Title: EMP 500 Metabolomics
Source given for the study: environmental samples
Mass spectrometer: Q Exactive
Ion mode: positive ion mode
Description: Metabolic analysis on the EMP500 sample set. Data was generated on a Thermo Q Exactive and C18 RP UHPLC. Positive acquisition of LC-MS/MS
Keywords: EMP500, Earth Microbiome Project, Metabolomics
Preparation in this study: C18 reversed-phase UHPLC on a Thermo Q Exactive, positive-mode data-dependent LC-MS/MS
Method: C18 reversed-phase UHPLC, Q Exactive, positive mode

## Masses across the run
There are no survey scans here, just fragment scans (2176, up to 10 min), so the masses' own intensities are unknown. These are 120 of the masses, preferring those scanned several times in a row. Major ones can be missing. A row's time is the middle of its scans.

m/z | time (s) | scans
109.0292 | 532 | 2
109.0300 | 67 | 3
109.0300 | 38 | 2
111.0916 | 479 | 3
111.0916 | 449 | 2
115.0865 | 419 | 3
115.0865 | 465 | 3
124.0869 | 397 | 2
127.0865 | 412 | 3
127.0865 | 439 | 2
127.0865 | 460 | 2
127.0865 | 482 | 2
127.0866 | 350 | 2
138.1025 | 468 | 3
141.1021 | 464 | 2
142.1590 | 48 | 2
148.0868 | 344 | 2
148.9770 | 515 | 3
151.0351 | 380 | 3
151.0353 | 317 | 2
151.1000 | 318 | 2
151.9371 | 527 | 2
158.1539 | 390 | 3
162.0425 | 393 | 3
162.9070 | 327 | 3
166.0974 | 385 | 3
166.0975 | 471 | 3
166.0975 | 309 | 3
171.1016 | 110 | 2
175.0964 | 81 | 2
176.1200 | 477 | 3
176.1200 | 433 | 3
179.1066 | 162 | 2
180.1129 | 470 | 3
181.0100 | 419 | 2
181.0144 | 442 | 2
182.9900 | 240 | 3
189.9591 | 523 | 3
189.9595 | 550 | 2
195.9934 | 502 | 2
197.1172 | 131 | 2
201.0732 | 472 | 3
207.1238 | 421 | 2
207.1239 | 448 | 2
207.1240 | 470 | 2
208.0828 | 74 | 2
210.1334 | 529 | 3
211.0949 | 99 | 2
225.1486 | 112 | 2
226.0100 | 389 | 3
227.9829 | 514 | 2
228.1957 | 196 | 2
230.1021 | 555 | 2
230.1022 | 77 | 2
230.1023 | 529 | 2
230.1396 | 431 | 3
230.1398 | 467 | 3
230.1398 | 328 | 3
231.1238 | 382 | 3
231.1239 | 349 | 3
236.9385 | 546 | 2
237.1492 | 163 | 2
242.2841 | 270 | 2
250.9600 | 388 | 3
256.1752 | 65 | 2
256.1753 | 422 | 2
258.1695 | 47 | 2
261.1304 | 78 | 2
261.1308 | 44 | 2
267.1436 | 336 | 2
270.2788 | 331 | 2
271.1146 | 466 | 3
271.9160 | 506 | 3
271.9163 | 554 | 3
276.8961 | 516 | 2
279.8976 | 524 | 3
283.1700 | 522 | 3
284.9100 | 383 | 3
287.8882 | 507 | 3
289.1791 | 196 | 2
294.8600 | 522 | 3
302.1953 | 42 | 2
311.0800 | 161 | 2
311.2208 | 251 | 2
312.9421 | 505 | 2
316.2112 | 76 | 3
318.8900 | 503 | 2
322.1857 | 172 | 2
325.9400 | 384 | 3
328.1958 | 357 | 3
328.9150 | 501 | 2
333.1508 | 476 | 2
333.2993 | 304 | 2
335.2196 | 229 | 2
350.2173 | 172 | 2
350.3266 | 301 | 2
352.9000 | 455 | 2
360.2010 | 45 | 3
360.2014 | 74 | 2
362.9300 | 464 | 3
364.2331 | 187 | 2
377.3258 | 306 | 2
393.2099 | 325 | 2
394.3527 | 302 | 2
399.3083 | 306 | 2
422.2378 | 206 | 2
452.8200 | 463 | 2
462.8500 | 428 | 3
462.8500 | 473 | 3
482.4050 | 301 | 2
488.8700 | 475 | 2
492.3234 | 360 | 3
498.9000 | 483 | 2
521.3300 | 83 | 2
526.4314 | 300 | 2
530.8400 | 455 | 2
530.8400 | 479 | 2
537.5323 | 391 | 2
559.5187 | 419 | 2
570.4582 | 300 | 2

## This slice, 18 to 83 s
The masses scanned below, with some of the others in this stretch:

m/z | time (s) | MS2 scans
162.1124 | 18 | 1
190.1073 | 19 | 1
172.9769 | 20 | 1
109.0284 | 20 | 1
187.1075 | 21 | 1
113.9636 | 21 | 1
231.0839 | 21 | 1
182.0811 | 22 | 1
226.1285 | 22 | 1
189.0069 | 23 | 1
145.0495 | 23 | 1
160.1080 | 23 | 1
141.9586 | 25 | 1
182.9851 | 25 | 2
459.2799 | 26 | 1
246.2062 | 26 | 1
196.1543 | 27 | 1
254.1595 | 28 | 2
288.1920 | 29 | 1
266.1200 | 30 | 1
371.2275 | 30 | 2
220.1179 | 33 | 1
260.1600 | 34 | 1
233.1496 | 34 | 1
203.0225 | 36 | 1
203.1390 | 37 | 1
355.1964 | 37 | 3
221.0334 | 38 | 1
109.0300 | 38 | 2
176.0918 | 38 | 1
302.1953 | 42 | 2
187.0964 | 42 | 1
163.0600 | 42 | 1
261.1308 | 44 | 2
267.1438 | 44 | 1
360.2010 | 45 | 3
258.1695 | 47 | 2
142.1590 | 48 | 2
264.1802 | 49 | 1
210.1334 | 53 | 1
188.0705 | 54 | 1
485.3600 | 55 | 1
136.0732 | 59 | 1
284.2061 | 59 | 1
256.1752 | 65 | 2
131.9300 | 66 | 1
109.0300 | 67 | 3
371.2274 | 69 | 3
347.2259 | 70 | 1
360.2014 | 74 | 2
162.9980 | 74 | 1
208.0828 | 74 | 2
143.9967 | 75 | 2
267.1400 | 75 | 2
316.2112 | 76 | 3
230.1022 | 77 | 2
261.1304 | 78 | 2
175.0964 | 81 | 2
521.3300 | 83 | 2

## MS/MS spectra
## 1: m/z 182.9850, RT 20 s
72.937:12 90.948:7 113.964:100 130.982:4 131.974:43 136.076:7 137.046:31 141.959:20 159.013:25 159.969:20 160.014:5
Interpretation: Likely inorganic or metal-containing ion.

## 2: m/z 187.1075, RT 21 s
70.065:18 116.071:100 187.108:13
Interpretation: [M+H]+ of C8H14N2O3; probably Alanyl-proline, CC(N)C(=O)N1CCCC1C(=O)O or a near isomer. Likely class: Carboxylic acids and derivatives.
Assigned peaks: 187.108 C8H15N2O3+ precursor; 116.071 C5H10NO2+; 70.065 C4H8N+

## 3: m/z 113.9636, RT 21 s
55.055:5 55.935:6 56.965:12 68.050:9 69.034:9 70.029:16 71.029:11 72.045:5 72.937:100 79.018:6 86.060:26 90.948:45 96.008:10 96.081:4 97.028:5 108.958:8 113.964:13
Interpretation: Likely iron adduct ion: FeC2H4NO+.

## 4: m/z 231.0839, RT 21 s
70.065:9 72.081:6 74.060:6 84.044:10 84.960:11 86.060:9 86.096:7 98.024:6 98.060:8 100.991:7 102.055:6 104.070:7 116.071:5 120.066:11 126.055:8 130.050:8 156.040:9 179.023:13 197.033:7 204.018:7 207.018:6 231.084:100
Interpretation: By mass alone: 120.066 C4H10NO3+, 102.055 C4H8NO2+, 98.060 C5H8NO+, 98.024 C4H4NO2+, 86.060 C4H8NO+, 84.044 C4H6NO+, 74.060 C3H8NO+, 72.081 C4H10N+, 70.065 C4H8N+.

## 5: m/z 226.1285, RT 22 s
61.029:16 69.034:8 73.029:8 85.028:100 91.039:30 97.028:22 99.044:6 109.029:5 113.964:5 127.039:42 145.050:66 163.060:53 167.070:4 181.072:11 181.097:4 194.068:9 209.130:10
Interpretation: [M+NH4]+ of C8H16O6; a weak lead is Eleutheroside C, CCOC1OC(CO)C(O)C(O)C1O or something close to it.
Assigned peaks: 163.060 C6H11O5+; 145.050 C6H9O4+; 127.039 C6H7O3+; 109.029 C6H5O2+; 99.044 C5H7O2+; 97.028 C5H5O2+; 91.039 C3H7O3+; 85.028 C4H5O2+; 73.029 C3H5O2+; 69.034 C4H5O+; 61.029 C2H5O2+

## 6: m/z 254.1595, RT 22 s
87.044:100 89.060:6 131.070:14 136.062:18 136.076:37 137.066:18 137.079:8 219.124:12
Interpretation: Best ion formula, uncertain: C10H24NO6+.
Assigned peaks: 136.076 C8H10NO+; 131.070 C6H11O3+; 89.060 C4H9O2+; 87.044 C4H7O2+

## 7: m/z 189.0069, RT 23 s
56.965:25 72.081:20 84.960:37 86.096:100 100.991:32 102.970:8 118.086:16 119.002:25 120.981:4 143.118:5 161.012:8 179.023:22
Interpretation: Likely calcium adduct ion: CaC5H9O5+.

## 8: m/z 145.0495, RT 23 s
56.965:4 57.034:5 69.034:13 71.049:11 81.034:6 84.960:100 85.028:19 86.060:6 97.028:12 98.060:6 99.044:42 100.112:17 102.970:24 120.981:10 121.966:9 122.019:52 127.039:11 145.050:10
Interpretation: Best ion formula, uncertain: C6H9O4+. May be an in-source fragment. Some main peaks are unassigned, so the spectrum may be mixed.

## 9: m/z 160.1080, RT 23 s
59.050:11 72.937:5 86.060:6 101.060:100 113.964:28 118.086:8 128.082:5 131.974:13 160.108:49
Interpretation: Ion C6H14N3O2+, likely [M+H]+ of C6H13N3O2; structure open.
Structure candidates for C6H13N3O2 [M+H]+, most likely first: Guanidinobutyric acid methyl ester, COC(=O)CCCNC(=N)N: 0.36; not listed: 0.64
Assigned peaks: 160.108 C6H14N3O2+ precursor; 128.082 C5H10N3O+; 118.086 C5H12NO2+; 101.060 C5H9O2+; 86.060 C4H8NO+; 59.050 C3H7O+

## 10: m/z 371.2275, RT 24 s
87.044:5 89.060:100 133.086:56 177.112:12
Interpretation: [M+H]+ of C16H34O9, probably Octaethylene glycol, OCCOCCOCCOCCOCCOCCOCCOCCO.
Structure candidates for C16H34O9 [M+H]+, most likely first: Octaethylene glycol, OCCOCCOCCOCCOCCOCCOCCOCCO: 0.73; not listed: 0.27
Assigned peaks: 177.112 C8H17O4+; 133.086 C6H13O3+; 89.060 C4H9O2+; 87.044 C4H7O2+

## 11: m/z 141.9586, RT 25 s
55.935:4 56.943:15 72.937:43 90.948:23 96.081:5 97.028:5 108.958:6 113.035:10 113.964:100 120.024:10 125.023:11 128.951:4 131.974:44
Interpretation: Likely inorganic or metal-containing ion.

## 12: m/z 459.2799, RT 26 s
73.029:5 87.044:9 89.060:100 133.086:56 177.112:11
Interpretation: [M+H]+ of C20H42O11; best candidate, uncertain: decaethylene glycol, OCCOCCOCCOCCOCCOCCOCCOCCOCCOCCO.
Structure candidates for C20H42O11 [M+H]+, most likely first: decaethylene glycol, OCCOCCOCCOCCOCCOCCOCCOCCOCCOCCO: 0.67; not listed: 0.33
Assigned peaks: 177.112 C8H17O4+; 133.086 C6H13O3+; 89.060 C4H9O2+; 87.044 C4H7O2+; 73.029 C3H5O2+

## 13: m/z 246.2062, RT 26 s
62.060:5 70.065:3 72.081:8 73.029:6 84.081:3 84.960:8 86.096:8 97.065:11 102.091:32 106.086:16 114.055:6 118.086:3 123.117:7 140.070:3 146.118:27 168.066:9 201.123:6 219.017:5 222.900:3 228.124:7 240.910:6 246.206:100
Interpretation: Ion C13H28NO3+, likely [M+H]+ of C13H27NO3; structure open.
Assigned peaks: 246.206 C13H28NO3+ precursor; 146.118 C7H16NO2+; 123.117 C9H15+; 118.086 C5H12NO2+; 114.055 C5H8NO2+; 106.086 C4H12NO2+; 102.091 C5H12NO+; 97.065 C6H9O+; 86.096 C5H12N+; 84.081 C5H10N+; 73.029 C3H5O2+; 72.081 C4H10N+; 70.065 C4H8N+; 62.060 C2H8NO+

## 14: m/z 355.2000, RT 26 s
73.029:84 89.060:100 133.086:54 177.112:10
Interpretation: By mass alone: 133.086 C6H13O3+, 89.060 C4H9O2+, 73.029 C3H5O2+. Ranked ion formulas (unconfirmed): C14H32N2O6P+, score 0.09.

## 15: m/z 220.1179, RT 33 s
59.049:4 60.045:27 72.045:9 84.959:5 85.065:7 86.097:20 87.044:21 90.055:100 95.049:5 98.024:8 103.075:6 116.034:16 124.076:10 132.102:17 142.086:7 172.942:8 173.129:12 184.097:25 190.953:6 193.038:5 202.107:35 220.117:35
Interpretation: Formula C9H17NO5, ion [M+H]+. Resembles pantothenic acid (C(O)(C(=O)NCCC(=O)O)C(C)(C)CO) but not peak for peak; possibly an isomer.
Assigned peaks: 220.117 C9H18NO5+ precursor; 202.107 C9H16NO4+; 184.097 C9H14NO3+; 142.086 C7H12NO2+; 124.076 C7H10NO+; 116.034 C4H6NO3+; 103.075 C5H11O2+; 98.024 C4H4NO2+; 95.049 C6H7O+; 90.055 C3H8NO2+; 86.097 C5H12N+; 85.065 C5H9O+; 72.045 C3H6NO+; 59.049 C3H7O+

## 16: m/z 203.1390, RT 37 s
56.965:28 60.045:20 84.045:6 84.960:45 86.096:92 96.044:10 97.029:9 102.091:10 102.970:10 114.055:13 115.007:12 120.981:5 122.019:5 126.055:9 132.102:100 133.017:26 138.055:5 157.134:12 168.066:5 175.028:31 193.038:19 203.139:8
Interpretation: Ion C9H19N2O3+, likely [M+H]+ of C9H18N2O3; structure open. Likely class: Carboxylic acids and derivatives.
Structure candidates for C9H18N2O3 [M+H]+, most likely first: Ala-Ile, CCC(C)C(NC(=O)C(C)N)C(=O)O: 0.22; Ala-Leu, CC(C)CC(NC(=O)C(C)N)C(=O)O: 0.19; not listed: 0.59
Assigned peaks: 203.139 C9H19N2O3+ precursor; 157.134 C8H17N2O+; 132.102 C6H14NO2+; 126.055 C6H8NO2+; 114.055 C5H8NO2+; 102.091 C5H12NO+; 97.029 C5H5O2+; 96.044 C5H6NO+; 86.096 C5H12N+; 84.045 C4H6NO+; 60.045 C2H6NO+

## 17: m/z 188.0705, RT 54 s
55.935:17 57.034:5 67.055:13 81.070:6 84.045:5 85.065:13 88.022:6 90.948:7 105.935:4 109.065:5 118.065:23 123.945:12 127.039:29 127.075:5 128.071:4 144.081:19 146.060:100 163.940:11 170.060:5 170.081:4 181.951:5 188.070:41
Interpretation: Ion formula C11H10NO2+; adduct and structure open.
Assigned peaks: 188.070 C11H10NO2+ precursor; 170.060 C11H8NO+; 146.060 C9H8NO+; 144.081 C10H10N+; 118.065 C8H8N+; 84.045 C4H6NO+; 67.055 C5H7+; 57.034 C3H5O+

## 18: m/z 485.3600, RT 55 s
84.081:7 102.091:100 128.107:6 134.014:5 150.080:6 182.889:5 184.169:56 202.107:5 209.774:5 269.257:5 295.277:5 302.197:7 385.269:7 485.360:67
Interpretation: Ion C26H49N2O6+, likely [M+H]+ of C26H48N2O6; structure open.
Structure candidates for C26H48N2O6 [M+H]+, most likely first: CC1(C)CC(OC(=O)CCC(=O)OC2CC(C)(C)N(CCO)C(C)(C)C2)CC(C)(C)N1CCO: 0.49; CCON1C(C)(C)CC(OC(=O)CCC(=O)OC2CC(C)(C)N(OCC)C(C)(C)C2)CC1(C)C: 0.05; not listed: 0.46
Assigned peaks: 485.360 C26H49N2O6+ precursor; 385.269 C20H37N2O5+; 302.197 C15H28NO5+; 202.107 C9H16NO4+; 184.169 C11H22NO+; 128.107 C7H14NO+; 102.091 C5H12NO+; 84.081 C5H10N+

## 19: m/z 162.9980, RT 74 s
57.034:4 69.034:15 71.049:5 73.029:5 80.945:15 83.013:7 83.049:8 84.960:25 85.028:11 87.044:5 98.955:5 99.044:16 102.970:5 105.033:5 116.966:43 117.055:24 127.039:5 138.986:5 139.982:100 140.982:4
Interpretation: Likely inorganic or metal-containing ion. This scan alone may not settle the call.

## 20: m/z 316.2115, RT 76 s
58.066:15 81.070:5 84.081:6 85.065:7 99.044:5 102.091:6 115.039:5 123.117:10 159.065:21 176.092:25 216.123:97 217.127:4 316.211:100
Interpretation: [M+H]+ of C16H29NO5; best candidate, uncertain: COC(=O)CCC(=O)OCCN1C(C)(C)CC(O)CC1(C)C.
Structure candidates for C16H29NO5 [M+H]+, most likely first: COC(=O)CCC(=O)OCCN1C(C)(C)CC(O)CC1(C)C: 0.65; C=C(CC(=O)OC)OOCCN1C(C)(C)CC(O)CC1(C)C: 0.06; COC(=O)CCC(=O)OCCN1C(C)(C)CCC(O)C1(C)C: 0.03; not listed: 0.26
Assigned peaks: 316.211 C16H30NO5+ precursor; 216.123 C10H18NO4+; 176.092 C7H14NO4+; 159.065 C7H11O4+; 123.117 C9H15+; 115.039 C5H7O3+; 102.091 C5H12NO+; 99.044 C5H7O2+; 85.065 C5H9O+; 84.081 C5H10N+; 81.070 C6H9+; 58.066 C3H8N+

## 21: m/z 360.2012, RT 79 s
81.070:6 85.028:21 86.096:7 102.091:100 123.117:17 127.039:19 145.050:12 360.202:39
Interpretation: Ion C17H30NO7+, likely [M+H]+ of C17H29NO7; structure open. This scan alone may not settle the call.
Structure candidates for C17H29NO7 [M+H]+, most likely first: CC1(C)CC(OC(=O)CC(CC(=O)O)C(=O)O)CC(C)(C)N1CCO (in silico): 0.11; not listed: 0.89
Assigned peaks: 360.202 C17H30NO7+ precursor; 145.050 C6H9O4+; 127.039 C6H7O3+; 123.117 C9H15+; 102.091 C5H12NO+; 86.096 C5H12N+; 85.028 C4H5O2+; 81.070 C6H9+

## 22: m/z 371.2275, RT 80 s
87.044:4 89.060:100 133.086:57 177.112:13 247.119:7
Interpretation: [M+H]+ of C16H34O9, probably Octaethylene glycol, OCCOCCOCCOCCOCCOCCOCCOCCO.
Structure candidates for C16H34O9 [M+H]+, most likely first: Octaethylene glycol, OCCOCCOCCOCCOCCOCCOCCOCCO: 0.73; not listed: 0.27
Assigned peaks: 177.112 C8H17O4+; 133.086 C6H13O3+; 89.060 C4H9O2+; 87.044 C4H7O2+

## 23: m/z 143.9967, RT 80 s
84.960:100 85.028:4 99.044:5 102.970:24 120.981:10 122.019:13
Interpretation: Likely inorganic or metal-containing ion.

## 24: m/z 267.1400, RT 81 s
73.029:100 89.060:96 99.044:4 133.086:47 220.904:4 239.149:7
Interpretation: By mass alone: 89.060 C4H9O2+, 73.029 C3H5O2+.

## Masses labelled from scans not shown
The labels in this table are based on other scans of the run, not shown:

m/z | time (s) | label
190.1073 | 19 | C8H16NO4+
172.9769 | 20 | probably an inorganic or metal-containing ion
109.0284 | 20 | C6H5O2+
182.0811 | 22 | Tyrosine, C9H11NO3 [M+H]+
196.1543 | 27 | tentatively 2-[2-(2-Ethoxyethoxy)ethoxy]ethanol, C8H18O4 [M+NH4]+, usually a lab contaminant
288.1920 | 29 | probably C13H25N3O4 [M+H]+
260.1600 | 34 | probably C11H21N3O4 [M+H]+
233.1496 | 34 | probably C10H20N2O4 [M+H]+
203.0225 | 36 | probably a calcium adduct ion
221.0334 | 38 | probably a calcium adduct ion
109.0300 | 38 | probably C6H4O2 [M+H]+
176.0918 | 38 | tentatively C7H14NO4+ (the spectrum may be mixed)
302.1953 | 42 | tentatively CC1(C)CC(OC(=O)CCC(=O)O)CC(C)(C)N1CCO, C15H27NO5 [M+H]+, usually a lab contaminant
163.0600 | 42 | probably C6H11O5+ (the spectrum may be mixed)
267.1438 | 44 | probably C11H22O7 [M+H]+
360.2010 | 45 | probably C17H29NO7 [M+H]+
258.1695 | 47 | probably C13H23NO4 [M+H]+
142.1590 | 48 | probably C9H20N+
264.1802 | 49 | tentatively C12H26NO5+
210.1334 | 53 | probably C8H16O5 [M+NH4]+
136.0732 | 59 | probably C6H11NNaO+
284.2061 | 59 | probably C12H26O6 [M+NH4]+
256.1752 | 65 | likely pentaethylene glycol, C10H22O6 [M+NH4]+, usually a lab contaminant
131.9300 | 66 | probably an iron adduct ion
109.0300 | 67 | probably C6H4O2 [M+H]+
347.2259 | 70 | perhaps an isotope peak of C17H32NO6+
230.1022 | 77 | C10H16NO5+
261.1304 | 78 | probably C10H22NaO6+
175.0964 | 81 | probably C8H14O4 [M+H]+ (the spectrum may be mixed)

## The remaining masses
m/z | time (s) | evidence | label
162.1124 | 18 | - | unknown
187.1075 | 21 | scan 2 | likely Alanyl-proline or an isomer, C8H14N2O3 [M+H]+
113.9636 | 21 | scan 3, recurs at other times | probably an iron adduct ion (perhaps background, or a peak's tail)
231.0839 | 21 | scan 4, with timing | probably [M+Na]+ of the molecule that gives 226.1285 (tentatively Eleutheroside C or an isomer)
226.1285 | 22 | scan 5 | tentatively Eleutheroside C or an isomer, C8H16O6 [M+NH4]+
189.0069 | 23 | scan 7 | probably a calcium adduct ion
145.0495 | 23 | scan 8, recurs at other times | tentatively C6H9O4+ (the spectrum may be mixed) (perhaps background, or a peak's tail)
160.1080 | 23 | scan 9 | probably C6H13N3O2 [M+H]+
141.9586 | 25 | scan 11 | probably an inorganic or metal-containing ion
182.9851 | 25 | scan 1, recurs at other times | probably an inorganic or metal-containing ion (perhaps background, or a peak's tail)
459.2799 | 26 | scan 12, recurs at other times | tentatively decaethylene glycol, C20H42O11 [M+H]+, usually a lab contaminant (perhaps background, or a peak's tail)
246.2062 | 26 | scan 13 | probably C13H27NO3 [M+H]+
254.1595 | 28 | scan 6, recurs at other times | tentatively C10H24NO6+ (perhaps background, or a peak's tail)
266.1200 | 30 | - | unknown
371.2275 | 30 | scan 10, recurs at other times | likely Octaethylene glycol, C16H34O9 [M+H]+, usually a lab contaminant (perhaps background, or a peak's tail)
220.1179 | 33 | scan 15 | tentatively pantothenic acid or an isomer, C9H17NO5 [M+H]+
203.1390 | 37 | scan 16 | probably C9H18N2O3 [M+H]+
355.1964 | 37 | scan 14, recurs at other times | unknown (perhaps background, or a peak's tail)
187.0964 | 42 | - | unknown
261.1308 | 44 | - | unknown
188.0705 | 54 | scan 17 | C11H10NO2+
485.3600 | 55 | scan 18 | probably C26H48N2O6 [M+H]+
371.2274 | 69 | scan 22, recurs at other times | likely Octaethylene glycol, C16H34O9 [M+H]+, usually a lab contaminant (perhaps background, or a peak's tail)
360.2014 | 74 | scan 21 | probably C17H29NO7 [M+H]+
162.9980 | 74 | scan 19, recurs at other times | probably an inorganic or metal-containing ion (perhaps background, or a peak's tail)
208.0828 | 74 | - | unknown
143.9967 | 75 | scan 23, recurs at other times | probably an inorganic or metal-containing ion (perhaps background, or a peak's tail)
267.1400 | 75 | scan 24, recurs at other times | unknown (perhaps background, or a peak's tail)
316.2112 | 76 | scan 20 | tentatively COC(=O)CCC(=O)OCCN1C(C)(C)CC(O)CC1(C)C, C16H29NO5 [M+H]+, usually a lab contaminant
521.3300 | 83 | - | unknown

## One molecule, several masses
- At 22 s, 2 masses probably come from one molecule, tentatively Eleutheroside C or an isomer (C8H16O6): 226.1285 [M+NH4]+ and 231.0839 [M+Na]+.